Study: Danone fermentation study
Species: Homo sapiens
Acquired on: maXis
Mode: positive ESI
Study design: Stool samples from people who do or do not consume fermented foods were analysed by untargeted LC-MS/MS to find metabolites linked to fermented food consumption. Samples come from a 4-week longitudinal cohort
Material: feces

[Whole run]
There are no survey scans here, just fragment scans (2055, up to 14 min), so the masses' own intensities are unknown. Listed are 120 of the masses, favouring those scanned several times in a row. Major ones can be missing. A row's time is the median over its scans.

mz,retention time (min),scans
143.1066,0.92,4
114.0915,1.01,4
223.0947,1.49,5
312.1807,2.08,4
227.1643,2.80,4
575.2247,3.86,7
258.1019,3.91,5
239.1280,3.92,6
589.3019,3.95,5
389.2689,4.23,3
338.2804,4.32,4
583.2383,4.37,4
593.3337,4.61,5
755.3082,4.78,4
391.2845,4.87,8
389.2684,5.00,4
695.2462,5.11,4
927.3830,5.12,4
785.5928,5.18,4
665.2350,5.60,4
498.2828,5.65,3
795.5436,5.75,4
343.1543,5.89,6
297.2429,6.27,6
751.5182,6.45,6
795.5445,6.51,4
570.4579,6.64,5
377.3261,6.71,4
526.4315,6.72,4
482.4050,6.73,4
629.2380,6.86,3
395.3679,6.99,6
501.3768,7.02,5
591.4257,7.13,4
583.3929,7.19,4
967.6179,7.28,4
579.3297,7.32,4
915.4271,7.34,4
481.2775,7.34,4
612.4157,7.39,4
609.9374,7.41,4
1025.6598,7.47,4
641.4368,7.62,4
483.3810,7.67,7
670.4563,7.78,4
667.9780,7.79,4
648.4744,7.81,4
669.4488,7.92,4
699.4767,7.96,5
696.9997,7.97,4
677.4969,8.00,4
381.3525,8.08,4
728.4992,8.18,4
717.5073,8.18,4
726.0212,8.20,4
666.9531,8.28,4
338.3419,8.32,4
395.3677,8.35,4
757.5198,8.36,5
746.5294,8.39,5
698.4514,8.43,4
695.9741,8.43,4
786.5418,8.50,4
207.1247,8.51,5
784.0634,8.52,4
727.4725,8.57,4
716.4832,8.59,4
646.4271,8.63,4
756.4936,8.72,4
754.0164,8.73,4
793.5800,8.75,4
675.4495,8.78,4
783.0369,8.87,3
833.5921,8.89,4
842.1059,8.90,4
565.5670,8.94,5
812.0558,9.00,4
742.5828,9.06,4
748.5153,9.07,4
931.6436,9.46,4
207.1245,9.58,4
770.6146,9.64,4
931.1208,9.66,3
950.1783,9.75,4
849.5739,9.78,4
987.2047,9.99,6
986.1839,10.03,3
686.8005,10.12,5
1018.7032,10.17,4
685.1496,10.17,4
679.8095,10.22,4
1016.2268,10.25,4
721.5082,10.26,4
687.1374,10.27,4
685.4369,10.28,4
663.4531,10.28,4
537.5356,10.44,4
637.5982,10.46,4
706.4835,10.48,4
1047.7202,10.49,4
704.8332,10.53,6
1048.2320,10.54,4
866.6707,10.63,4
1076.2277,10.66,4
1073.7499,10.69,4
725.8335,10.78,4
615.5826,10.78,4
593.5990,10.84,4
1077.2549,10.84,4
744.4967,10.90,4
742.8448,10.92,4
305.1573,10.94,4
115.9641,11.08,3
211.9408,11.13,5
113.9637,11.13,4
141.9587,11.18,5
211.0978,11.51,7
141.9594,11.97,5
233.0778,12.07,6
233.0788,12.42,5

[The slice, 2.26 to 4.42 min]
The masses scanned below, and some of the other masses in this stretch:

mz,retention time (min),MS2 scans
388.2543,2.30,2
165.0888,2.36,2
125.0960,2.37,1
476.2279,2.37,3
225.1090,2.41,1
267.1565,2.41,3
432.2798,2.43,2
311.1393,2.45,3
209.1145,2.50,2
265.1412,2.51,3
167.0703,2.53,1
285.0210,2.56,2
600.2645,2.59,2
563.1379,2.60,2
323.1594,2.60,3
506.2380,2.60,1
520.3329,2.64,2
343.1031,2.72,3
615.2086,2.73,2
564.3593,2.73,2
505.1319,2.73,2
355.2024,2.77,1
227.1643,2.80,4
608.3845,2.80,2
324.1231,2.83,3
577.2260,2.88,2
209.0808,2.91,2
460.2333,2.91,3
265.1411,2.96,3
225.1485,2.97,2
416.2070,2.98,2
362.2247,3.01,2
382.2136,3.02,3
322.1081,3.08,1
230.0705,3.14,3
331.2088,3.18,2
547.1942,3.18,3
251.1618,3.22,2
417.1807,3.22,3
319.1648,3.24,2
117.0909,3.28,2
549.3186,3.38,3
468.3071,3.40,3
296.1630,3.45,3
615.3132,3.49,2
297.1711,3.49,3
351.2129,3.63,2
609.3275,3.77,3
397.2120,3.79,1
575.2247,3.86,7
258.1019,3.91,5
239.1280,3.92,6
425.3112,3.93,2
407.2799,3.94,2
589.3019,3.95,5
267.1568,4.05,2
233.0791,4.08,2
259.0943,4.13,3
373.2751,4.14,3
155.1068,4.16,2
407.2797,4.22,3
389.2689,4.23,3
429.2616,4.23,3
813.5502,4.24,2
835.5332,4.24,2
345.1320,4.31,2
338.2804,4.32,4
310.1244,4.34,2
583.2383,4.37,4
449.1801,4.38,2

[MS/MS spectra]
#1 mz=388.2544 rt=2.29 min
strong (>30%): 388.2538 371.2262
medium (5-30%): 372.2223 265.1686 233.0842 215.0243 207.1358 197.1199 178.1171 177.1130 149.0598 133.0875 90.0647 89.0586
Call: [M+NH4]+ of C16H34O9; best candidate, uncertain: Octaethylene glycol, OCCOCCOCCOCCOCCOCCOCCOCCO.
Ranked candidates for C16H34O9 [M+NH4]+:
  Octaethylene glycol, OCCOCCOCCOCCOCCOCCOCCOCCO: 0.63
  not listed: 0.37
Annotated peaks:
  149.0598: C9H9O2+
  177.1130: C8H17O4+
  371.2262: C16H35O9+ loss of NH3
  372.2223: C15H34NO9+ loss of CH4
  388.2538: C16H38NO9+ (precursor)

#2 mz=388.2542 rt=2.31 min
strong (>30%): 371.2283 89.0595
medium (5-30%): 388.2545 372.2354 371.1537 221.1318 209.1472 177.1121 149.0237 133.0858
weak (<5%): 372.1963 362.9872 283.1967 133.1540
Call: [M+NH4]+ of C16H34O9, probably Octaethylene glycol, OCCOCCOCCOCCOCCOCCOCCOCCO. A better scan would help confirm this.
Ranked candidates for C16H34O9 [M+NH4]+:
  Octaethylene glycol, OCCOCCOCCOCCOCCOCCOCCOCCO: 0.78
  not listed: 0.22
Annotated peaks:
  89.0595: C4H9O2+ (piece *CCOCCO)
  133.0858: C6H13O3+ (piece *CCOCCOCCO)
  149.0237: C8H5O3+
  177.1121: C8H17O4+ (piece *CCOCCOCCOCCO)
  371.2283: C16H35O9+ loss of NH3
  388.2545: C16H38NO9+ (precursor)

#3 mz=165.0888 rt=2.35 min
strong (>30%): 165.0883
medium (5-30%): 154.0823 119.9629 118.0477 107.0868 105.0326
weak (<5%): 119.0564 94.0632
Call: Best ion formula, uncertain: C8H14NaO2+. A better scan would help confirm this.

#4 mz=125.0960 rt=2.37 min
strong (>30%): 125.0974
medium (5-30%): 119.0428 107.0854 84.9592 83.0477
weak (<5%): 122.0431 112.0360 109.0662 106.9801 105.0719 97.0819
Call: Composition C8H13O+; not identified further. A better scan would help confirm this.

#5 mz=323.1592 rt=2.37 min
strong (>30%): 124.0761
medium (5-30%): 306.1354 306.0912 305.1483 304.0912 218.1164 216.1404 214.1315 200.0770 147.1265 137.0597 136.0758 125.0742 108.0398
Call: Likely formula C16H22N2O5 ([M+H]+, ion C16H23N2O5+). A better scan would help confirm this.
Annotated peaks:
  124.0761: C7H10NO+
  136.0758: C8H10NO+
  137.0597: C8H9O2+
  305.1483: C16H21N2O4+ loss of H2O
  306.1354: C16H20NO5+ loss of NH3

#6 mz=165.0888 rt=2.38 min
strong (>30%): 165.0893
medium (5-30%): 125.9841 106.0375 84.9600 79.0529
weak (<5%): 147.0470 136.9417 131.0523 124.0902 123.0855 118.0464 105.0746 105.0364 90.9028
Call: Best ion formula, uncertain: C8H14NaO2+. A better scan would help confirm this.

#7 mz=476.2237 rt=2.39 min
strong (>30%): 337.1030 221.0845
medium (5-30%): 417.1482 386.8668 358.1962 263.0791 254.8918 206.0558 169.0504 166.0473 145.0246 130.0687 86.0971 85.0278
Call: By mass alone: 86.0971 C5H12N+, 85.0278 C4H5O2+.

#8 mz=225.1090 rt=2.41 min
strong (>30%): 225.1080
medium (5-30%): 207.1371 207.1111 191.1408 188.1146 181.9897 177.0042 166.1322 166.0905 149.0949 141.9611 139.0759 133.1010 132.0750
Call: No confident match or formula.

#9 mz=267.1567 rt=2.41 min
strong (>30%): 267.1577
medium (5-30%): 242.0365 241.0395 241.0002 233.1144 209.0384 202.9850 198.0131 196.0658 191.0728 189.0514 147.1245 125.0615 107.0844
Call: Composition C13H24NaO4+; not identified further. A better scan would help confirm this.

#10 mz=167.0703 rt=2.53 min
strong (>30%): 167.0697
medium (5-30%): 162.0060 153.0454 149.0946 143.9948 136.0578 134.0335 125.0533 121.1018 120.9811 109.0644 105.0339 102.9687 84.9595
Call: Likely formula C9H10O3 ([M+H]+, ion C9H11O3+).

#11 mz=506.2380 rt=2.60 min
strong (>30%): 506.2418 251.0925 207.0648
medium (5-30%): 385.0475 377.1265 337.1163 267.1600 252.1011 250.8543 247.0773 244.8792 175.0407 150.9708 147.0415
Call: Best ion formula, uncertain: C26H36NO9+.
Annotated peaks:
  207.0648: C11H11O4+
  251.0925: C13H15O5+
  252.1011: C16H14NO2+
  267.1600: C15H23O4+
  506.2418: C26H36NO9+ (precursor)

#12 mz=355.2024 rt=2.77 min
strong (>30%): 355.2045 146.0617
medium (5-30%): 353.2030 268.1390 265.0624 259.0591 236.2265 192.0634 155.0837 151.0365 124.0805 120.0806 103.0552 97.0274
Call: Best ion formula, uncertain: C21H27N2O3+.

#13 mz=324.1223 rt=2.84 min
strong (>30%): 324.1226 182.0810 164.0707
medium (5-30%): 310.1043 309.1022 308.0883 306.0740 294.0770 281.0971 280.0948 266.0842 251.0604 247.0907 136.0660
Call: Composition C19H18NO4+; not identified further.

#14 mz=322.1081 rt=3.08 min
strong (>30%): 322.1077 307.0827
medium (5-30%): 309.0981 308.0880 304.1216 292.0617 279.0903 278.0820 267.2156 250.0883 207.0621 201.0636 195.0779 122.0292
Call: Composition C19H16NO4+; not identified further.
Annotated peaks:
  278.0820: C17H12NO3+ loss of C2H4O
  279.0903: C17H13NO3+•
  292.0617: C17H10NO4+ loss of C2H6
  307.0827: C18H13NO4+•
  322.1077: C19H16NO4+ (precursor)

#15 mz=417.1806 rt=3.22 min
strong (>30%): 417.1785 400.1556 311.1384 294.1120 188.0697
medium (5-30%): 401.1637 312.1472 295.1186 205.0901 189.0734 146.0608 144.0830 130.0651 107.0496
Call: Likely formula C25H24N2O4 ([M+H]+, ion C25H25N2O4+).
Annotated peaks:
  107.0496: C7H7O+
  130.0651: C9H8N+
  146.0608: C9H8NO+
  294.1120: C18H16NO3+
  311.1384: C18H19N2O3+
  312.1472: C18H20N2O3+•
  400.1556: C25H22NO4+ loss of NH3
  401.1637: C25H23NO4+•
  417.1785: C25H25N2O4+ (precursor)

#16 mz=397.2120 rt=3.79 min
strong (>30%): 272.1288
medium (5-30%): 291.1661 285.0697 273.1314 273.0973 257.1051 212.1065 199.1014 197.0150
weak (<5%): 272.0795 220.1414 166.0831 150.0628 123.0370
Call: Likely formula C23H28N2O4 ([M+H]+, ion C23H29N2O4+).
Annotated peaks:
  212.1065: C14H14NO+
  272.1288: C16H18NO3+

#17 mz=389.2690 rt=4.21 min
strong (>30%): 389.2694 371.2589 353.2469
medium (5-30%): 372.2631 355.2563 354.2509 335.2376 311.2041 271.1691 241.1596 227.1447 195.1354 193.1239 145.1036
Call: [M+H-H2O]+ of C24H38O5; probably 7-Ketodeoxycholic acid, CC(CCC(=O)O)C1CCC2C3C(=O)CC4CC(O)CCC4(C)C3CC(O)C12C or a near isomer. Likely class: Steroids and steroid derivatives.
Ranked candidates:
  7-Ketodeoxycholic acid, CC(CCC(=O)O)C1CCC2C3C(=O)CC4CC(O)CCC4(C)C3CC(O)C12C as [M+H-H2O]+: 0.35
  CC(CCC(=O)O)C1CCC2C3=CCC4CC(O)CCC4(C)C3=CC(O)C21C as [M+H]+: 0.04
  not listed: 0.61
Annotated peaks:
  227.1447: C16H19O+
  241.1596: C17H21O+
  271.1691: C18H23O2+
  335.2376: C24H31O+ loss of 3 H2O
  353.2469: C24H33O2+ loss of 2 H2O
  371.2589: C24H35O3+ loss of H2O
  389.2694: C24H37O4+ (precursor)

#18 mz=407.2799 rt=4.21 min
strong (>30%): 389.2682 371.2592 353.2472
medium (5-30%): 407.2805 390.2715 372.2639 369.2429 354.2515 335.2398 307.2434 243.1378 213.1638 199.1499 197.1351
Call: Elutes with scan 17, and together they fit one molecule, C24H38O5, as [M+H-H2O]+ there and [M+H]+ here. From this scan alone: [M+H]+ of C24H38O5; probably 3-alpha-7-beta-12-keto, CC(CCC(=O)O)C1CCC2C3C(O)CC4CC(O)CCC4(C)C3CC(=O)C12C or a near isomer. Likely class: Steroids and steroid derivatives.
Ranked candidates for C24H38O5 [M+H]+:
  3-alpha-7-beta-12-keto, CC(CCC(=O)O)C1CCC2C3C(O)CC4CC(O)CCC4(C)C3CC(=O)C12C: 0.29
  3alpha,12beta-Dihydroxy-11-oxo-5beta-cholan-24-oic Acid, CC(CCC(=O)O)C1CCC2C3CCC4CC(O)CCC4(C)C3C(=O)C(O)C12C: 0.05
  CC(CCC(=O)O)C1CC(=O)C2C3CCC4CC(O)CCC4(C)C3CC(O)C12C: 0.04
  not listed: 0.62
Annotated peaks:
  213.1638: C16H21+
  307.2434: C23H31+
  353.2472: C24H33O2+ loss of 3 H2O
  371.2592: C24H35O3+ loss of 2 H2O
  389.2682: C24H37O4+ loss of H2O
  407.2805: C24H39O5+ (precursor)

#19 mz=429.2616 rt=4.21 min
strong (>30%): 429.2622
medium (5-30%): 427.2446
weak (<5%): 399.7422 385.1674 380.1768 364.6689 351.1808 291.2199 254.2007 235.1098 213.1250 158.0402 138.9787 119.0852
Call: Best ion formula, uncertain: C24H38NaO5+.

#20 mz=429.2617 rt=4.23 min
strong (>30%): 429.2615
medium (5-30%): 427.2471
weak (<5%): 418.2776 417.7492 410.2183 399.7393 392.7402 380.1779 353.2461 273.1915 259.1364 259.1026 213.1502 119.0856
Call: Best ion formula, uncertain: C24H38NaO5+.

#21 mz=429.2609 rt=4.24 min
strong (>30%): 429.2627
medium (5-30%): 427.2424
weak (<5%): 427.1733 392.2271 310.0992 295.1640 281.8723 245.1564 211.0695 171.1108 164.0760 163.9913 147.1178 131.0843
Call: Best ion formula, uncertain: C24H38NaO5+. A better scan would help confirm this.

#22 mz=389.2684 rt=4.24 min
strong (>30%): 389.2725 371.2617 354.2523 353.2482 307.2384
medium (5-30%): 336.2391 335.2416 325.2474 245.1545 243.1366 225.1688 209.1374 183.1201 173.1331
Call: Likely formula C24H36O4 ([M+H]+, ion C24H37O4+).

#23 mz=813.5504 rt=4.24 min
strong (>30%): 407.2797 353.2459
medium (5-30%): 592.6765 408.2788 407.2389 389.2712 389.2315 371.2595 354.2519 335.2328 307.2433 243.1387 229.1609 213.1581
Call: Appears at about the same time as scan 17, and together they fit one molecule, C24H38O5, as [M+H-H2O]+ there and [2M+H]+ here. That would make the ion C48H77O10+.
Annotated peaks:
  243.1387: C16H19O2+
  307.2433: C23H31+
  353.2459: C24H33O2+
  371.2595: C24H35O3+
  389.2315: C23H33O5+
  389.2712: C24H37O4+
  407.2389: C30H31O+
  407.2797: C24H39O5+

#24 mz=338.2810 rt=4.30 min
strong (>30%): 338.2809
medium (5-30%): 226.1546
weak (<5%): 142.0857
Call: Best ion formula, uncertain: C19H36N3O2+. A better scan would help confirm this.
Annotated peaks:
  142.0857: C7H12NO2+
  226.1546: C11H20N3O2+
  338.2809: C19H36N3O2+ (precursor)

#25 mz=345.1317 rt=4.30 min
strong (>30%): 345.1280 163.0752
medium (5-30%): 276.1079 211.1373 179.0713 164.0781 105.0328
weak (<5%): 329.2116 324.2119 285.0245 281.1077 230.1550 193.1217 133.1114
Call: Best ion formula, uncertain: C19H21O6+. A better scan would help confirm this.
Annotated peaks:
  105.0328: C7H5O+
  163.0752: C10H11O2+
  179.0713: C10H11O3+
  193.1217: C12H17O2+

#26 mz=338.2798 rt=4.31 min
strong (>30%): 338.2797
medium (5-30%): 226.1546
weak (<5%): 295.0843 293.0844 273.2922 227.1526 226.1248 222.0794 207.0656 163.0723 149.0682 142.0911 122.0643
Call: Best ion formula, uncertain: C19H36N3O2+.
Annotated peaks:
  226.1546: C11H20N3O2+
  338.2797: C19H36N3O2+ (precursor)

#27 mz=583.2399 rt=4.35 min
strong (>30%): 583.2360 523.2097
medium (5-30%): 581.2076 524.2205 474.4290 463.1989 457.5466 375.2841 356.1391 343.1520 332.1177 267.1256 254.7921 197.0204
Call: Best ion formula, uncertain: C26H40NaO13+. A better scan would help confirm this.

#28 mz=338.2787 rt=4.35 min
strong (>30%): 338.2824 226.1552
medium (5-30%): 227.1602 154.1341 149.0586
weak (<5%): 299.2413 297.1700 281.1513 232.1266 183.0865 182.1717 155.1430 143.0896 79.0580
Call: Best ion formula, uncertain: C19H36N3O2+. A better scan would help confirm this.
Annotated peaks:
  154.1341: C8H16N3+
  155.1430: C10H19O+
  226.1552: C11H20N3O2+
  338.2824: C19H36N3O2+ (precursor)

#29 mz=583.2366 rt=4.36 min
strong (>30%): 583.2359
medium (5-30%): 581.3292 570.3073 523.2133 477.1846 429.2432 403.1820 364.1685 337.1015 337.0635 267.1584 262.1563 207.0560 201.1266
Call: Composition C26H40NaO13+; not identified further. A better scan would help confirm this.

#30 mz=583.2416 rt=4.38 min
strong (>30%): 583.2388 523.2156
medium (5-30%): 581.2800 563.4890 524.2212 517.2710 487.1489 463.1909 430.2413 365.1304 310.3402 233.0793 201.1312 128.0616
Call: Best ion formula, uncertain: C28H39O13+. A better scan would help confirm this.

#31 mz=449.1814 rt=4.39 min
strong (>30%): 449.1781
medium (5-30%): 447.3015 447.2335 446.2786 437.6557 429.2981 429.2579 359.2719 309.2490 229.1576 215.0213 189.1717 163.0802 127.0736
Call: Best ion formula, uncertain: C21H30NaO9+. A better scan would help confirm this.

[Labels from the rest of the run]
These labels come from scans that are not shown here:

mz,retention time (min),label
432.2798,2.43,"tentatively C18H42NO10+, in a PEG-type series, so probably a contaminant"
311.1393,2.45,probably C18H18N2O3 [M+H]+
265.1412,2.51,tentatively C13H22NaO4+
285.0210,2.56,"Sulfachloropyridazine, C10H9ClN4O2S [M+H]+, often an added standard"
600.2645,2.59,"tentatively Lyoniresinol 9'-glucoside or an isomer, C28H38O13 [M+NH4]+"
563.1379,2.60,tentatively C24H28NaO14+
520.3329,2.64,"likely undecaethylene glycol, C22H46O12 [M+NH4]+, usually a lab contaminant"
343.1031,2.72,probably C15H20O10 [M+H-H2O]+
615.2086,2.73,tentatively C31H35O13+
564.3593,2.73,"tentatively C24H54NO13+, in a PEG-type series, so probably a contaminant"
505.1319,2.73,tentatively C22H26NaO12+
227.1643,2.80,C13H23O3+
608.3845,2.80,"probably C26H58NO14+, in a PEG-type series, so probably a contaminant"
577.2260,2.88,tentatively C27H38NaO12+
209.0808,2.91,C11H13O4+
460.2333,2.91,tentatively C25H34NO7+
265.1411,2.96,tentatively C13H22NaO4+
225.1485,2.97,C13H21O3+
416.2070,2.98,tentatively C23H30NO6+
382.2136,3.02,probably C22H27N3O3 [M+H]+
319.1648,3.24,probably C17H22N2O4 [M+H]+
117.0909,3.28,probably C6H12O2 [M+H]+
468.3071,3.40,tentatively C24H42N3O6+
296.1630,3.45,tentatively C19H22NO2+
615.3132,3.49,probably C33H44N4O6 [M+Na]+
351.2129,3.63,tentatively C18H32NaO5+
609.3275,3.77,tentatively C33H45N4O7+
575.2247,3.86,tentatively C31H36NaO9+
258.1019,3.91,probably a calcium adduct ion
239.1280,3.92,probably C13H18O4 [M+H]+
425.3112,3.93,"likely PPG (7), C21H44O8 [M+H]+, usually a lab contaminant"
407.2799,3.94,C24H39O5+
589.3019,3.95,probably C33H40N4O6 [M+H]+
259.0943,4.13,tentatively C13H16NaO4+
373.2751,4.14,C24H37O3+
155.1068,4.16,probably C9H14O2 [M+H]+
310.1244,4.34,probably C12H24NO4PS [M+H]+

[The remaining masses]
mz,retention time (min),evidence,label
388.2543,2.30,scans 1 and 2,"likely Octaethylene glycol, C16H34O9 [M+NH4]+, usually a lab contaminant"
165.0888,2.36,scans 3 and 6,tentatively C8H14NaO2+
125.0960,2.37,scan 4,probably C8H13O+
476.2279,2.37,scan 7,no label
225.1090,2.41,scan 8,no label
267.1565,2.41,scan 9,probably C13H24NaO4+
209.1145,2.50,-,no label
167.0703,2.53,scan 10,probably C9H10O3 [M+H]+
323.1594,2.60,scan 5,probably C16H22N2O5 [M+H]+
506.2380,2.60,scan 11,tentatively C26H36NO9+
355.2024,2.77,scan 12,tentatively C21H27N2O3+
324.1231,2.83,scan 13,probably C19H18NO4+
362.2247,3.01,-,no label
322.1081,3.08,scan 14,C19H16NO4+
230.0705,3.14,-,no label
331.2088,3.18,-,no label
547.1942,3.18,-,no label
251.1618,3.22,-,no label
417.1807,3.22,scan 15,probably C25H24N2O4 [M+H]+
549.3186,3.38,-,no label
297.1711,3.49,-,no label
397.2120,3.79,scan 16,probably C23H28N2O4 [M+H]+
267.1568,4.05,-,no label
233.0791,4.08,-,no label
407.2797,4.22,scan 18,"likely 3-alpha-7-beta-12-keto or an isomer, C24H38O5 [M+H]+"
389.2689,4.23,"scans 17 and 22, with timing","likely 7-Ketodeoxycholic acid or an isomer, C24H38O5 [M+H-H2O]+, though it may just be [M+H-H2O]+ of the molecule that gives 407.2797 (likely 3-alpha-7-beta-12-keto or an isomer)"
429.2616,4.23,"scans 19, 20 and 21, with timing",probably [M+Na]+ of the molecule that gives 407.2797 (likely 3-alpha-7-beta-12-keto or an isomer)
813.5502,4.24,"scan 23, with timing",probably [2M+H]+ of the molecule that gives 407.2797 (likely 3-alpha-7-beta-12-keto or an isomer)
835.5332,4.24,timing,probably [2M+Na]+ of the molecule that gives 407.2797 (likely 3-alpha-7-beta-12-keto or an isomer)
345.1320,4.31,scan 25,tentatively C19H21O6+
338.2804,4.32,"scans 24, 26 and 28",tentatively C19H36N3O2+
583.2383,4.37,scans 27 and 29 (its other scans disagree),tentatively C26H40NaO13+
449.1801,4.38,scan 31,tentatively C21H30NaO9+

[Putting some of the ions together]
- At 4.22 min, 4 masses probably come from one molecule, likely 3-alpha-7-beta-12-keto or an isomer (C24H38O5): 407.2797 [M+H]+, 429.2616 [M+Na]+, 813.5502 [2M+H]+ and 835.5332 [2M+Na]+.